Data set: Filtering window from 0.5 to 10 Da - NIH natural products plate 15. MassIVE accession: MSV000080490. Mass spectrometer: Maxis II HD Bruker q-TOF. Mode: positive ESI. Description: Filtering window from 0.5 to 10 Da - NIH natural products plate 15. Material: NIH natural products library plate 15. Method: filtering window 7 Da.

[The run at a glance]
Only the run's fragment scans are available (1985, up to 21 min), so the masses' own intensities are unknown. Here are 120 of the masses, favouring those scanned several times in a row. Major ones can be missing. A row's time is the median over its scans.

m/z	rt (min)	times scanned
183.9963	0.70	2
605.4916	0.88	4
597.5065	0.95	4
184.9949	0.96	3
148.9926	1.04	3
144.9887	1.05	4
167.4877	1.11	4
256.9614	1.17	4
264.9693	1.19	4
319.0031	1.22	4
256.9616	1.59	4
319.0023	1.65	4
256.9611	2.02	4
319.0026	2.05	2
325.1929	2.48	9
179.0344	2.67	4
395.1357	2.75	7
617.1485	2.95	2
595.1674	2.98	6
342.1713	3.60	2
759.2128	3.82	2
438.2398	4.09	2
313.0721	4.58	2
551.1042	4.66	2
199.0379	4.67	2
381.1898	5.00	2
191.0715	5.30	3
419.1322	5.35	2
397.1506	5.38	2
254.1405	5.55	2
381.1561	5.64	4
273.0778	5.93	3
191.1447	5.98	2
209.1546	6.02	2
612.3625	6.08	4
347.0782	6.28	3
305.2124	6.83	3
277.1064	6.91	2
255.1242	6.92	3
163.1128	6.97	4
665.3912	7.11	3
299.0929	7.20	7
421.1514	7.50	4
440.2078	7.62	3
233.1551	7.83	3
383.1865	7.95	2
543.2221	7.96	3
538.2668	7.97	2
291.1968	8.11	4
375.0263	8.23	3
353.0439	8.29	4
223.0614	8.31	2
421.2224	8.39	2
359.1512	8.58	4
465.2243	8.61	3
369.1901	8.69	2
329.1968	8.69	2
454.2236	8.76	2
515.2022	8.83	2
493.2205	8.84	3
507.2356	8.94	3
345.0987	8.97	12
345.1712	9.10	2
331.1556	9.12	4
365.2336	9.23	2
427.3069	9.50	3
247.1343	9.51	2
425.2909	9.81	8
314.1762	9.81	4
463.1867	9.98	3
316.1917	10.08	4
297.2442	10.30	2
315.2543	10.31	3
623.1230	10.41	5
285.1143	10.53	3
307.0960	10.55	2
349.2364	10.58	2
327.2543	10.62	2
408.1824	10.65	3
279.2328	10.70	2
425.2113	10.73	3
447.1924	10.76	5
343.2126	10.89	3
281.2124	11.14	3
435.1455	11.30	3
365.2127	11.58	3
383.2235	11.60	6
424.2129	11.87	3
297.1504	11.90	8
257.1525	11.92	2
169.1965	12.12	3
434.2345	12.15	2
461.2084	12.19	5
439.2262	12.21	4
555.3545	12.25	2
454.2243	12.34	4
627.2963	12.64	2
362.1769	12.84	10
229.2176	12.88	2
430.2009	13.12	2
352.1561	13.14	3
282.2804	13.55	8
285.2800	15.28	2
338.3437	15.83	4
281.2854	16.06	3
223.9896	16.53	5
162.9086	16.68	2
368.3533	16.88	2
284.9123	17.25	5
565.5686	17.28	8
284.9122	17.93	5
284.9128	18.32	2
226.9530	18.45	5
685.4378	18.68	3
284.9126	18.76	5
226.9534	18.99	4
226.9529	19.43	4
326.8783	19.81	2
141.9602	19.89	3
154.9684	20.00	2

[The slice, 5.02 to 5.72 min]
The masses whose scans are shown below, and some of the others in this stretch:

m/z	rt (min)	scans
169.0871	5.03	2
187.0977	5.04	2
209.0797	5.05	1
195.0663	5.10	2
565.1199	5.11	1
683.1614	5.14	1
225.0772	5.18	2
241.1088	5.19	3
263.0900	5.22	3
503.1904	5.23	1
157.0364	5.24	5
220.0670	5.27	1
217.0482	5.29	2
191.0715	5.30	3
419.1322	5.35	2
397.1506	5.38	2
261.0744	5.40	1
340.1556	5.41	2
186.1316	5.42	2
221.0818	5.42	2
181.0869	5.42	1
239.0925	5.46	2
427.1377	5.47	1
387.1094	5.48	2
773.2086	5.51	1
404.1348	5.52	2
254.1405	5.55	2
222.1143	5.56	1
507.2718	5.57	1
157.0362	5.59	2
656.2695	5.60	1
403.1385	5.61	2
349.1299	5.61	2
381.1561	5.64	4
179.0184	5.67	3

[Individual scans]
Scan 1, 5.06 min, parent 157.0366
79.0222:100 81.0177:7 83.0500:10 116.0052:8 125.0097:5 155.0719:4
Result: The ion is C4H13O2S2+. Estimated probability 0.97.
Fragment ions:
79.0222 = C2H7OS+ (loss of C2H6OS)
125.0097 = C3H9OS2+ (loss of CH4O)

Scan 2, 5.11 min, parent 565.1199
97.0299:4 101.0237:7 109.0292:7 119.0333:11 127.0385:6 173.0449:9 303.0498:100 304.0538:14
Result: The ion is C25H25O15+. Estimated probability 1.00.
Fragment ions:
101.0237 = C4H5O3+
109.0292 = C6H5O2+
119.0333 = C4H7O4+
127.0385 = C6H7O3+
173.0449 = C7H9O5+
303.0498 = C15H11O7+

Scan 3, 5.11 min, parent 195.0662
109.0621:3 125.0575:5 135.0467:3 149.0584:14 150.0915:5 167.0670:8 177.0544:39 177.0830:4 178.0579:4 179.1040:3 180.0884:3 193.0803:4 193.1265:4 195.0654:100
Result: C10H11O4+; most likely C10H10O4 as [M+H]+. No structure assigned.

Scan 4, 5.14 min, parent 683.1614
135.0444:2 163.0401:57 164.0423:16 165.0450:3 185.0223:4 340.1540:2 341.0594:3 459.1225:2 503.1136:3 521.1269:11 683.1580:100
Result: C31H32NaO16+; most likely C31H32O16 as [M+Na]+. No structure assigned. Estimated probability 0.92.
Possible structures for C31H32O16 [M+Na]+ (probability):
CC(O)(CC(=O)O)CC(=O)OC1C(OC(=O)C=Cc2ccc(O)c(O)c2)CC(O)(C(=O)O)CC1OC(=O)C=Cc1ccc(O)c(O)c1: 0.17
COC(=O)C1(O)CC(OC(=O)C=Cc2ccc(O)c(O)c2)C(OC(=O)C(C)(O)CC(=O)O)C(OC(=O)C=Cc2ccc(O)c(O)c2)C1: 0.16
CC(O)(CC(=O)O)CC(=O)OC1CC(O)(C(=O)O)CC(OC(=O)C=Cc2ccc(O)c(O)c2)C1OC(=O)C=Cc1ccc(O)c(O)c1: 0.07
something else: 0.60
Fragment ions:
135.0444 = C8H7O2+
163.0401 = C9H7O3+
185.0223 = C9H6NaO3+
683.1580 = precursor

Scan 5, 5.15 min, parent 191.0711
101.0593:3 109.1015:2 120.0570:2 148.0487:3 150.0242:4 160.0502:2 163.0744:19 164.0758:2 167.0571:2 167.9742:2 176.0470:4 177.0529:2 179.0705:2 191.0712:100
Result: C11H11O3+; most likely C11H10O3 as [M+H]+. No structure assigned.

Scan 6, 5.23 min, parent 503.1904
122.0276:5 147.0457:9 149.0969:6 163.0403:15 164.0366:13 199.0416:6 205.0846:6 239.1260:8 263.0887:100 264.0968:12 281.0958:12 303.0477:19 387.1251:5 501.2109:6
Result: The ion is C24H32NaO10+. This scan alone may not settle the call. Estimated probability 0.93.
Fragment ions:
149.0969 = C10H13O+
163.0403 = C9H7O3+
205.0846 = C10H14NaO3+
239.1260 = C11H20NaO4+
263.0887 = C12H16NaO5+
264.0968 = C12H17NaO5+•
303.0477 = C13H12NaO7+
387.1251 = C15H24NaO10+ (loss of C9H8)

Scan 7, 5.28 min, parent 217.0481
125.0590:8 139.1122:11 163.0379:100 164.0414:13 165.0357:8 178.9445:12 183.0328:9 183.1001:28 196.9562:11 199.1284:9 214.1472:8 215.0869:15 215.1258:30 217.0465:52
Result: Ion formula probably C10H10NaO4+.

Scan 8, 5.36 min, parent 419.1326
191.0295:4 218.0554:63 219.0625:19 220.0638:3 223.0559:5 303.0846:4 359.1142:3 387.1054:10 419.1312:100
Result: C19H24NaO9+; most likely C19H24O9 as [M+Na]+. No structure assigned. Estimated probability 0.95. Class: Benzene and substituted derivatives.
Fragment ions:
218.0554 = C10H11NaO4+•
219.0625 = C10H12NaO4+
303.0846 = C14H16NaO6+ (loss of C5H8O3)
359.1142 = C19H19O7+
387.1054 = C18H20NaO8+ (loss of CH4O)
419.1312 = precursor

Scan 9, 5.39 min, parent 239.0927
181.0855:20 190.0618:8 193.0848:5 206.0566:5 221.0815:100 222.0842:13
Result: C12H15O5+; most likely C12H14O5 as [M+H]+. No structure assigned. Estimated probability 0.89.
Possible structures for C12H14O5 [M+H]+ (probability):
2-oxo-3-(3,4,5-trimethoxyphenyl)propanal, COc1cc(CC(=O)C=O)cc(OC)c1OC: 0.09
3,4,5-Trimethoxycinnamic acid, COc1cc(C=CC(=O)O)cc(OC)c1OC: 0.08
something else: 0.83
Fragment ions:
181.0855 = C10H13O3+ (loss of C2H2O2)
221.0815 = C12H13O4+ (loss of H2O)

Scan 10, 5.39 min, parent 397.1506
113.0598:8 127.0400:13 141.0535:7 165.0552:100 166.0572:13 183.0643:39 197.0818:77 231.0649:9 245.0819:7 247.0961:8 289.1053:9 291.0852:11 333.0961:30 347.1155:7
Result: Elutes with scan 8, and together they fit one molecule, C19H24O9, as [M+Na]+ there and [M+H]+ here. The ion is then C19H25O9+.
Fragment ions:
113.0598 = C6H9O2+
127.0400 = C6H7O3+
165.0552 = C9H9O3+
197.0818 = C10H13O4+
231.0649 = C13H11O4+ (loss of C6H14O5)
245.0819 = C14H13O4+ (loss of C5H12O5)
247.0961 = C14H15O4+ (loss of C5H10O5)
291.0852 = C15H15O6+ (loss of C4H10O3)
333.0961 = C17H17O7+
347.1155 = C18H19O7+

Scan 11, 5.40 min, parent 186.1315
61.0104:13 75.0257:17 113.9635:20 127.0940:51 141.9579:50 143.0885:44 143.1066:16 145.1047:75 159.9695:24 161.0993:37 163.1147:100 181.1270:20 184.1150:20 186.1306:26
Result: Not annotated.

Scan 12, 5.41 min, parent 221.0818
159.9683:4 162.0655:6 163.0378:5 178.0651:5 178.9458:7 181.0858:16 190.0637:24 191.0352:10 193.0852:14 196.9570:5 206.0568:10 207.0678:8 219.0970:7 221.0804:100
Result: Elutes with scan 9, and the two masses fit one molecule, C12H14O5, as [M+H]+ there and [M+H-H2O]+ here. So this ion is probably C12H13O4+.
Possible structures for C12H14O5 [M+H-H2O]+ (probability):
3,4,5-Trimethoxycinnamic acid, COc1cc(C=CC(=O)O)cc(OC)c1OC: 0.11
something else: 0.89
Fragment ions:
190.0637 = C11H10O3+•
191.0352 = C10H7O4+ (loss of C2H6)
193.0852 = C11H13O3+ (loss of CO)
206.0568 = C11H10O4+•
221.0804 = precursor

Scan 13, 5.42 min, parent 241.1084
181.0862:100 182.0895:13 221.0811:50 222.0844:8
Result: Ion formula probably C12H17O5+. This ion alone may not settle the call. Estimated probability 0.76.
Fragment ions:
181.0862 = C10H13O3+ (loss of C2H4O2)

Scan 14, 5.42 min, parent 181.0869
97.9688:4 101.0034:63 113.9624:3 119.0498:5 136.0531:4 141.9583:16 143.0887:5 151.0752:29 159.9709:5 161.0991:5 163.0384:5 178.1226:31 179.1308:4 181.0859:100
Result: The ion is C10H13O3+. May be an in-source fragment.

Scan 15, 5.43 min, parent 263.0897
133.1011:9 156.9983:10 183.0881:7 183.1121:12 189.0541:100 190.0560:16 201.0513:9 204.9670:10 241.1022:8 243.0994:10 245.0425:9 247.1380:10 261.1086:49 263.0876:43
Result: Ion formula probably C12H16NaO5+. Estimated probability 0.77.
Fragment ions:
133.1011 = C10H13+ (loss of C2H3NaO5)
189.0541 = C11H9O3+
263.0876 = precursor

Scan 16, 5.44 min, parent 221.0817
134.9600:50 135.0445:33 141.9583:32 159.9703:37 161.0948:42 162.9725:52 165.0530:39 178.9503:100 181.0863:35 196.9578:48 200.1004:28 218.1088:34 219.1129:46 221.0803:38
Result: Elutes with scan 9, and the two masses fit one molecule, C12H14O5, as [M+H]+ there and [M+H-H2O]+ here. The ion is then C12H13O4+.

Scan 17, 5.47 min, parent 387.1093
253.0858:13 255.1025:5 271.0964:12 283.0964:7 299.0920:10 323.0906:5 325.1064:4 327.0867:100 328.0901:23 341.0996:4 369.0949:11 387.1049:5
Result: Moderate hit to 2-[3-[3-hydroxy-4-(4-hydroxyphenyl)-2,5-dimethoxyphenyl]-5-oxo-2H-furan-2-yl]acetic acid, COc1cc(C2=CC(=O)OC2CC(=O)O)c(OC)c(O)c1-c1ccc(O)cc1; C20H18O8 as [M+H]+. The formula is firmer than the structure. (Benzene and substituted derivatives).
Fragment ions:
253.0858 = C16H13O3+ (loss of C4H6O5)
255.1025 = C16H15O3+ (loss of C4H4O5)
271.0964 = C16H15O4+ (loss of C4H4O4)
283.0964 = C17H15O4+ (loss of C3H4O4)
299.0920 = C17H15O5+ (loss of C3H4O3)
323.0906 = C19H15O5+ (loss of CH2O2 + H2O)
325.1064 = C19H17O5+ (loss of CH2O3)
327.0867 = C18H15O6+ (loss of C2H4O2)
387.1049 = precursor

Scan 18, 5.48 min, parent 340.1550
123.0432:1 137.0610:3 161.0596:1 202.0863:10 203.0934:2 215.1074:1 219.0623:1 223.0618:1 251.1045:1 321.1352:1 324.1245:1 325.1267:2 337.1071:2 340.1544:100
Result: Likely papaverine, COc1ccc(Cc2nccc3cc(OC)c(OC)cc23)cc1OC (C20H21NO4, [M+H]+). Estimated probability 0.82.
Possible structures for C20H21NO4 [M+H]+ (probability):
papaverine, COc1ccc(Cc2nccc3cc(OC)c(OC)cc23)cc1OC: 0.82
COc1ccc(Cc2cncc3cc(OC)c(OC)cc23)cc1OC: 0.04
something else: 0.14
Fragment ions:
137.0610 = C8H9O2+ (*c1ccc(OC)c(OC)c1)
161.0596 = C10H9O2+ (loss of C10H13NO2)
202.0863 = C12H12NO2+ (*Cc1nccc2cc(OC)c(OC)cc12)
203.0934 = C12H13NO2+•
215.1074 = C14H15O2+ (loss of C6H7NO2)
324.1245 = C19H18NO4+ (loss of CH4)
340.1544 = precursor

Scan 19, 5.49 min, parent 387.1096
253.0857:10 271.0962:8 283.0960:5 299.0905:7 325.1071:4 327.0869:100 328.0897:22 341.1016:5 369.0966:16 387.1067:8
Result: [M+H]+, C20H18O8, COc1cc(C2=CC(=O)OC2CC(=O)O)c(OC)c(O)c1-c1ccc(O)cc1, 2-[3-[3-hydroxy-4-(4-hydroxyphenyl)-2,5-dimethoxyphenyl]-5-oxo-2H-furan-2-yl]acetic acid [level 2].
Fragment ions:
253.0857 = C16H13O3+ (loss of C4H6O5)
271.0962 = C16H15O4+ (loss of C4H4O4)
283.0960 = C17H15O4+ (loss of C3H4O4)
299.0905 = C17H15O5+ (loss of C3H4O3)
325.1071 = C19H17O5+ (loss of CH2O3)
327.0869 = C18H15O6+ (*C1OC(=O)C=C1c1cc(OC)c(-c2ccc(O)cc2)c(O)c1OC)
341.1016 = C19H17O6+ (loss of CH2O2)
369.0966 = C20H17O7+ (loss of H2O)
387.1067 = precursor

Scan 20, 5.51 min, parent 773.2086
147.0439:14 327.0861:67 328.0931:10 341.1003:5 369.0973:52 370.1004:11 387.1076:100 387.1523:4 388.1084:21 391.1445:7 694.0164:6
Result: Elutes with scan 19, and the two masses fit one molecule, C20H18O8, as [M+H]+ there and [2M+H]+ here. That would make the ion C40H37O16+.
Fragment ions:
147.0439 = C9H7O2+
327.0861 = C18H15O6+
369.0973 = C20H17O7+
387.1076 = C20H19O8+

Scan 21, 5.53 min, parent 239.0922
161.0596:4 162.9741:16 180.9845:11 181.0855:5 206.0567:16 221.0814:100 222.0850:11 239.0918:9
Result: C12H15O5+; most likely C12H14O5 as [M+H]+. No structure assigned. Estimated probability 0.80.
Fragment ions:
161.0596 = C10H9O2+ (loss of C2H6O3)
181.0855 = C10H13O3+ (loss of C2H2O2)
206.0567 = C11H10O4+•
221.0814 = C12H13O4+ (loss of H2O)
239.0918 = precursor

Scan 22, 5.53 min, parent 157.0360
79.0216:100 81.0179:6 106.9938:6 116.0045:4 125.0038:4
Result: The ion is C4H13O2S2+. This scan alone may not settle the call. Estimated probability 0.92.
Fragment ions:
79.0216 = C2H7OS+ (loss of C2H6OS)

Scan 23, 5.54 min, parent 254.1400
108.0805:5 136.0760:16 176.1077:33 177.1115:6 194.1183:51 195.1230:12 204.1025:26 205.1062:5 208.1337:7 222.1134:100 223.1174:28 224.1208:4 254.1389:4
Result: C13H20NO4+; most likely C13H19NO4 as [M+H]+. No structure assigned. Estimated probability 1.00.
Fragment ions:
108.0805 = C7H10N+ (loss of C6H10O4)
136.0760 = C8H10NO+ (loss of C5H10O3)
176.1077 = C11H14NO+ (loss of C2H6O3)
194.1183 = C11H16NO2+ (loss of C2H4O2)
204.1025 = C12H14NO2+
208.1337 = C12H18NO2+ (loss of CH2O2)
222.1134 = C12H16NO3+ (loss of CH4O)
254.1389 = precursor

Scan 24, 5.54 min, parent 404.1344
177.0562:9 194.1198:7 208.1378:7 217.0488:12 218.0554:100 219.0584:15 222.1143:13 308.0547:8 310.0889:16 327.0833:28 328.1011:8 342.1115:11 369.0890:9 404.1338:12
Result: Appears at about the same time as scan 19, and together they fit one molecule, C20H18O8, as [M+H]+ there and [M+NH4]+ here. That would make the ion C20H22NO8+.

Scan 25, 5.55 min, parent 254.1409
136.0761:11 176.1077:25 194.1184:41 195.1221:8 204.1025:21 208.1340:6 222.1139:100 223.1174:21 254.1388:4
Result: C13H20NO4+; most likely C13H19NO4 as [M+H]+. No structure assigned. Estimated probability 1.00.
Fragment ions:
136.0761 = C8H10NO+ (loss of C5H10O3)
176.1077 = C11H14NO+ (loss of C2H6O3)
194.1184 = C11H16NO2+ (loss of C2H4O2)
204.1025 = C12H14NO2+
208.1340 = C12H18NO2+ (loss of CH2O2)
222.1139 = C12H16NO3+ (loss of CH4O)
254.1388 = precursor

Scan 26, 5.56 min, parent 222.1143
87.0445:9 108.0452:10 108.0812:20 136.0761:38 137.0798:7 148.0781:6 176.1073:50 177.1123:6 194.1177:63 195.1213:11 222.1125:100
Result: The ion is C12H16NO3+. Estimated probability 0.99.
Fragment ions:
87.0445 = C4H7O2+ (loss of C8H9NO)
108.0452 = C6H6NO+ (loss of C6H10O2)
108.0812 = C7H10N+ (loss of C5H6O3)
136.0761 = C8H10NO+ (loss of C4H6O2)
176.1073 = C11H14NO+ (loss of CH2O2)
194.1177 = C11H16NO2+ (loss of CO)
222.1125 = precursor

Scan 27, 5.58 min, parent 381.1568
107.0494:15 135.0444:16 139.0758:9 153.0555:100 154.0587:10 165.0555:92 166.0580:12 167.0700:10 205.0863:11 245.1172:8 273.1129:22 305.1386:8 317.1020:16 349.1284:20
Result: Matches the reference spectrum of methyl 4-(4,6-dihydroxy-5-methoxy-2,5-dimethyl-3-oxocyclohexen-1-yl)oxy-2-hydroxy-3,6-dimethylbenzoate. Formula C19H24O8, ion [M+H]+, structure COC(=O)c1c(C)cc(OC2=C(C)C(=O)C(O)C(C)(OC)C2O)c(C)c1O. Alternative with the same formula: methyl 2-(4,5-dihydroxy-6-methoxy-3,6-dimethyl-2-oxocyclohex-3-en-1-yl)oxy-4-hydroxy-3,6-dimethylbenzoate (COC(=O)c1c(C)cc(O)c(C)c1OC1C(=O)C(C)=C(O)C(O)C1(C)OC).
Fragment ions:
107.0494 = C7H7O+
135.0444 = C8H7O2+
139.0758 = C8H11O2+
153.0555 = C8H9O3+
165.0555 = C9H9O3+
167.0700 = C9H11O3+
205.0863 = C12H13O3+ (loss of C7H12O5)
245.1172 = C15H17O3+ (loss of C4H8O5)
273.1129 = C16H17O4+ (loss of C3H8O4)
305.1386 = C17H21O5+ (loss of C2H4O3)
317.1020 = C17H17O6+
349.1284 = C18H21O7+ (loss of CH4O)

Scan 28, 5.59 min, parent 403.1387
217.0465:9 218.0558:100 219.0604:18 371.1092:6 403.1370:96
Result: Elutes with scan 27, and the two masses fit one molecule, C19H24O8, as [M+H]+ there and [M+Na]+ here. That would make the ion C19H24NaO8+.
Fragment ions:
217.0465 = C10H10NaO4+ (loss of C9H14O4)
218.0558 = C10H11NaO4+•
371.1092 = C18H20NaO7+ (loss of CH4O)
403.1370 = precursor

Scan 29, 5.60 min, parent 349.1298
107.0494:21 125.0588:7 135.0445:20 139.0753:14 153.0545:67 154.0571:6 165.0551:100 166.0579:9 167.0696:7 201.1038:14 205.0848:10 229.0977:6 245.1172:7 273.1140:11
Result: C18H21O7+; most likely C18H20O7 as [M+H]+. No structure assigned. Estimated probability 0.96.
Possible structures (probability):
COC1(C)C(O)C(=O)C(C)=C2Oc3c(C)c(O)cc(C)c3C(=O)OC21 as [M+H]+: 0.06
Roseopurpurin A, COC1(C)C(O)C(O)=C(C)C(=O)C1Oc1c(C)c(O)cc(C)c1C(=O)O as [M+H-H2O]+: 0.05
Roseopurpurin C, COC1(C)C(O)C(=O)C(C)=C2OC(=O)c3c(C)cc(O)c(C)c3OC21 as [M+H]+: 0.05
something else: 0.84
Fragment ions:
107.0494 = C7H7O+
135.0445 = C8H7O2+
139.0753 = C8H11O2+
153.0545 = C8H9O3+ (loss of C10H12O4)
165.0551 = C9H9O3+ (loss of C9H12O4)
245.1172 = C15H17O3+ (loss of C3H4O4)
273.1140 = C16H17O4+ (loss of C2H4O3)

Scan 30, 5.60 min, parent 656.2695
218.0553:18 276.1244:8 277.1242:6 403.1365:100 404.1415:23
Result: Formula candidates: C27H47NO15P+, score 0.10.

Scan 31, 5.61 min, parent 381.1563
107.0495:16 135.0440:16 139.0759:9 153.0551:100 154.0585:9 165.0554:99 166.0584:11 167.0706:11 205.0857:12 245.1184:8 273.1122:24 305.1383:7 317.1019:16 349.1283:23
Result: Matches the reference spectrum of methyl 4-(4,6-dihydroxy-5-methoxy-2,5-dimethyl-3-oxocyclohexen-1-yl)oxy-2-hydroxy-3,6-dimethylbenzoate. Formula C19H24O8, ion [M+H]+, structure Cc1cc(OC2=C(C)C(=O)C(O)C(C)(OC)C2O)c(C)c(O)c1C(=O)OC. The isomer methyl 2-(4,5-dihydroxy-6-methoxy-3,6-dimethyl-2-oxocyclohex-3-en-1-yl)oxy-4-hydroxy-3,6-dimethylbenzoate (COC(=O)c1c(C)cc(O)c(C)c1OC1C(=O)C(C)=C(O)C(O)C1(C)OC) fits about as well.
Fragment ions:
107.0495 = C7H7O+
135.0440 = C8H7O2+
139.0759 = C8H11O2+
153.0551 = C8H9O3+
165.0554 = C9H9O3+
167.0706 = C9H11O3+
205.0857 = C12H13O3+ (loss of C7H12O5)
245.1184 = C15H17O3+ (loss of C4H8O5)
273.1122 = C16H17O4+ (loss of C3H8O4)
305.1383 = C17H21O5+ (loss of C2H4O3)
317.1019 = C17H17O6+
349.1283 = C18H21O7+ (loss of CH4O)

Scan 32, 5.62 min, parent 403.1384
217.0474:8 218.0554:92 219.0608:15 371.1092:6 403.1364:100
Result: Appears at about the same time as scan 27, and the two masses fit one molecule, C19H24O8, as [M+H]+ there and [M+Na]+ here. The ion is then C19H24NaO8+.
Fragment ions:
217.0474 = C10H10NaO4+ (loss of C9H14O4)
218.0554 = C10H11NaO4+•
371.1092 = C18H20NaO7+ (loss of CH4O)
403.1364 = precursor

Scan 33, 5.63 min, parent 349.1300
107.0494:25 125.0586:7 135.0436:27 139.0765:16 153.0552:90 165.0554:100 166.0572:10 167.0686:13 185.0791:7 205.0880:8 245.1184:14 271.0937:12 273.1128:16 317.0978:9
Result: C18H21O7+; most likely C18H20O7 as [M+H]+. No structure assigned. Estimated probability 0.95.
Possible structures (probability):
COC1(C)C(O)C(=O)C(C)=C2Oc3c(C)c(O)cc(C)c3C(=O)OC21 as [M+H]+: 0.06
Roseopurpurin A, COC1(C)C(O)C(O)=C(C)C(=O)C1Oc1c(C)c(O)cc(C)c1C(=O)O as [M+H-H2O]+: 0.05
Roseopurpurin C, COC1(C)C(O)C(=O)C(C)=C2OC(=O)c3c(C)cc(O)c(C)c3OC21 as [M+H]+: 0.05
something else: 0.84
Fragment ions:
107.0494 = C7H7O+
135.0436 = C8H7O2+
139.0765 = C8H11O2+
153.0552 = C8H9O3+ (loss of C10H12O4)
165.0554 = C9H9O3+ (loss of C9H12O4)
245.1184 = C15H17O3+ (loss of C3H4O4)
273.1128 = C16H17O4+ (loss of C2H4O3)

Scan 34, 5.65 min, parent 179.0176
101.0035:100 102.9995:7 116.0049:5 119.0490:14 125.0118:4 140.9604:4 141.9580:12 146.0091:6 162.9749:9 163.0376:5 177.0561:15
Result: The ion is C4H12NaO2S2+. This scan alone may not settle the call. Estimated probability 0.91.
Fragment ions:
101.0035 = C2H6NaOS+ (loss of C2H6OS)

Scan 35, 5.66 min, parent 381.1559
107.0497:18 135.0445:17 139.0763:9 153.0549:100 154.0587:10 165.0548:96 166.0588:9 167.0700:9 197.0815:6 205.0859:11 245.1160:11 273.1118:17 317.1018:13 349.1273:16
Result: C19H24O8, seen as [M+H]+. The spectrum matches methyl 4-(4,6-dihydroxy-5-methoxy-2,5-dimethyl-3-oxocyclohexen-1-yl)oxy-2-hydroxy-3,6-dimethylbenzoate, COC(=O)c1c(C)cc(OC2=C(C)C(=O)C(O)C(C)(OC)C2O)c(C)c1O (MSI level 2). The isomer methyl 2-(4,5-dihydroxy-6-methoxy-3,6-dimethyl-2-oxocyclohex-3-en-1-yl)oxy-4-hydroxy-3,6-dimethylbenzoate (COC(=O)c1c(C)cc(O)c(C)c1OC1C(=O)C(C)=C(O)C(O)C1(C)OC) fits about as well. Class: Benzenoids > Benzene and substituted derivatives.
Fragment ions:
107.0497 = C7H7O+
135.0445 = C8H7O2+
139.0763 = C8H11O2+
153.0549 = C8H9O3+
165.0548 = C9H9O3+
167.0700 = C9H11O3+
197.0815 = C10H13O4+ (loss of C9H12O4)
205.0859 = C12H13O3+ (loss of C7H12O5)
273.1118 = C16H17O4+ (loss of C3H8O4)
317.1018 = C17H17O6+
349.1273 = C18H21O7+ (loss of CH4O)

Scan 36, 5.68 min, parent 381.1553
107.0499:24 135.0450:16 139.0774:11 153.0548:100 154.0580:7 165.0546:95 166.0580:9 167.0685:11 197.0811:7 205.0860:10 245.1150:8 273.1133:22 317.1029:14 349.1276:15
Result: Level 2: methyl 4-(4,6-dihydroxy-5-methoxy-2,5-dimethyl-3-oxocyclohexen-1-yl)oxy-2-hydroxy-3,6-dimethylbenzoate | C19H24O8 | [M+H]+ | COC(=O)c1c(C)cc(OC2=C(C)C(=O)C(O)C(C)(OC)C2O)c(C)c1O Ambiguous: methyl 2-(4,5-dihydroxy-6-methoxy-3,6-dimethyl-2-oxocyclohex-3-en-1-yl)oxy-4-hydroxy-3,6-dimethylbenzoate (COC(=O)c1c(C)cc(O)c(C)c1OC1C(=O)C(C)=C(O)C(O)C1(C)OC) fits too.
Fragment ions:
107.0499 = C7H7O+
135.0450 = C8H7O2+
153.0548 = C8H9O3+
165.0546 = C9H9O3+
197.0811 = C10H13O4+ (loss of C9H12O4)
205.0860 = C12H13O3+ (loss of C7H12O5)
273.1133 = C16H17O4+ (loss of C3H8O4)
317.1029 = C17H17O6+
349.1276 = C18H21O7+ (loss of CH4O)

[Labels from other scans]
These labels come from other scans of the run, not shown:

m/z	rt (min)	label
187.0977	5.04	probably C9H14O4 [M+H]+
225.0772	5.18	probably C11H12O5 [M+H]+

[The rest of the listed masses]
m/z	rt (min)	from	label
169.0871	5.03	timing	probably [M+H-H2O]+ of the molecule that gives 187.0977 (C9H14O4)
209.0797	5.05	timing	probably [M+Na]+ of the molecule that gives 187.0977 (C9H14O4)
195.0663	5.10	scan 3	probably C10H10O4 [M+H]+
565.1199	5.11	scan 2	C25H25O15+
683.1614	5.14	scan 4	probably C31H32O16 [M+Na]+
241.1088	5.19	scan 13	tentatively C12H17O5+
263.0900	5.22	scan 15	tentatively C12H16NaO5+
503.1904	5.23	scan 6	probably C24H32NaO10+
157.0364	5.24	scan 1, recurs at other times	C4H13O2S2+ (perhaps background, or a peak's tail)
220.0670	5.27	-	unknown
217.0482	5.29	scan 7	tentatively C10H10NaO4+
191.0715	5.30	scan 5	probably C11H10O3 [M+H]+
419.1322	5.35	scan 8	probably C19H24O9 [M+Na]+
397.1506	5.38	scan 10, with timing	probably [M+H]+ of the molecule that gives 419.1322 (C19H24O9)
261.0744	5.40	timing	probably [M+Na]+ of the molecule that gives 239.0925 (C12H14O5)
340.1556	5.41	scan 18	likely papaverine, C20H21NO4 [M+H]+
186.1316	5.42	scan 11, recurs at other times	unknown (perhaps background, or a peak's tail)
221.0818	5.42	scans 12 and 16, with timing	probably [M+H-H2O]+ of the molecule that gives 239.0925 (C12H14O5)
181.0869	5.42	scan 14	probably C10H13O3+
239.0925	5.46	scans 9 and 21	probably C12H14O5 [M+H]+
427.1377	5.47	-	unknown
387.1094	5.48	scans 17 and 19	putatively 2-[3-[3-hydroxy-4-(4-hydroxyphenyl)-2,5-dimethoxyphenyl]-5-oxo-2H-furan-2-yl]acetic acid, C20H18O8 [M+H]+
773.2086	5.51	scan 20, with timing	probably [2M+H]+ of the molecule that gives 387.1094 (C20H18O8)
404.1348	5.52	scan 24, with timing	probably [M+NH4]+ of the molecule that gives 387.1094 (C20H18O8)
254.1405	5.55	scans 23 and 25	probably C13H19NO4 [M+H]+
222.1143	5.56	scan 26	C12H16NO3+
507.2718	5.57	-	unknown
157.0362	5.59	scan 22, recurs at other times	probably C4H13O2S2+ (perhaps background, or a peak's tail)
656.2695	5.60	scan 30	unknown
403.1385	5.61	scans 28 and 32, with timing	probably [M+Na]+ of the molecule that gives 381.1561 (C19H24O8)
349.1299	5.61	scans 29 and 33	probably C18H20O7 [M+H]+
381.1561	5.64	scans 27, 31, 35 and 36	putatively methyl 4-(4,6-dihydroxy-5-methoxy-2,5-dimethyl-3-oxocyclohexen-1-yl)oxy-2-hydroxy-3,6-dimethylbenzoate or an isomer, C19H24O8 [M+H]+
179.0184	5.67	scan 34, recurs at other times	probably C4H12NaO2S2+ (perhaps background, or a peak's tail)

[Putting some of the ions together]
- At 5.04 min, 3 masses probably come from one molecule, C9H14O4: 187.0977 [M+H]+, 209.0797 [M+Na]+ and 169.0871 [M+H-H2O]+.
- At 5.35 min, 2 masses probably come from one molecule, C19H24O9: 419.1322 [M+Na]+ and 397.1506 [M+H]+.
- At 5.46 min, 3 masses probably come from one molecule, C12H14O5: 239.0925 [M+H]+, 261.0744 [M+Na]+ and 221.0818 [M+H-H2O]+.
- At 5.48 min, 3 masses probably come from one molecule, putatively 2-[3-[3-hydroxy-4-(4-hydroxyphenyl)-2,5-dimethoxyphenyl]-5-oxo-2H-furan-2-yl]acetic acid (C20H18O8): 387.1094 [M+H]+, 404.1348 [M+NH4]+ and 773.2086 [2M+H]+.
- At 5.64 min, 2 masses probably come from one molecule, putatively methyl 4-(4,6-dihydroxy-5-methoxy-2,5-dimethyl-3-oxocyclohexen-1-yl)oxy-2-hydroxy-3,6-dimethylbenzoate or an isomer (C19H24O8): 381.1561 [M+H]+ and 403.1385 [M+Na]+.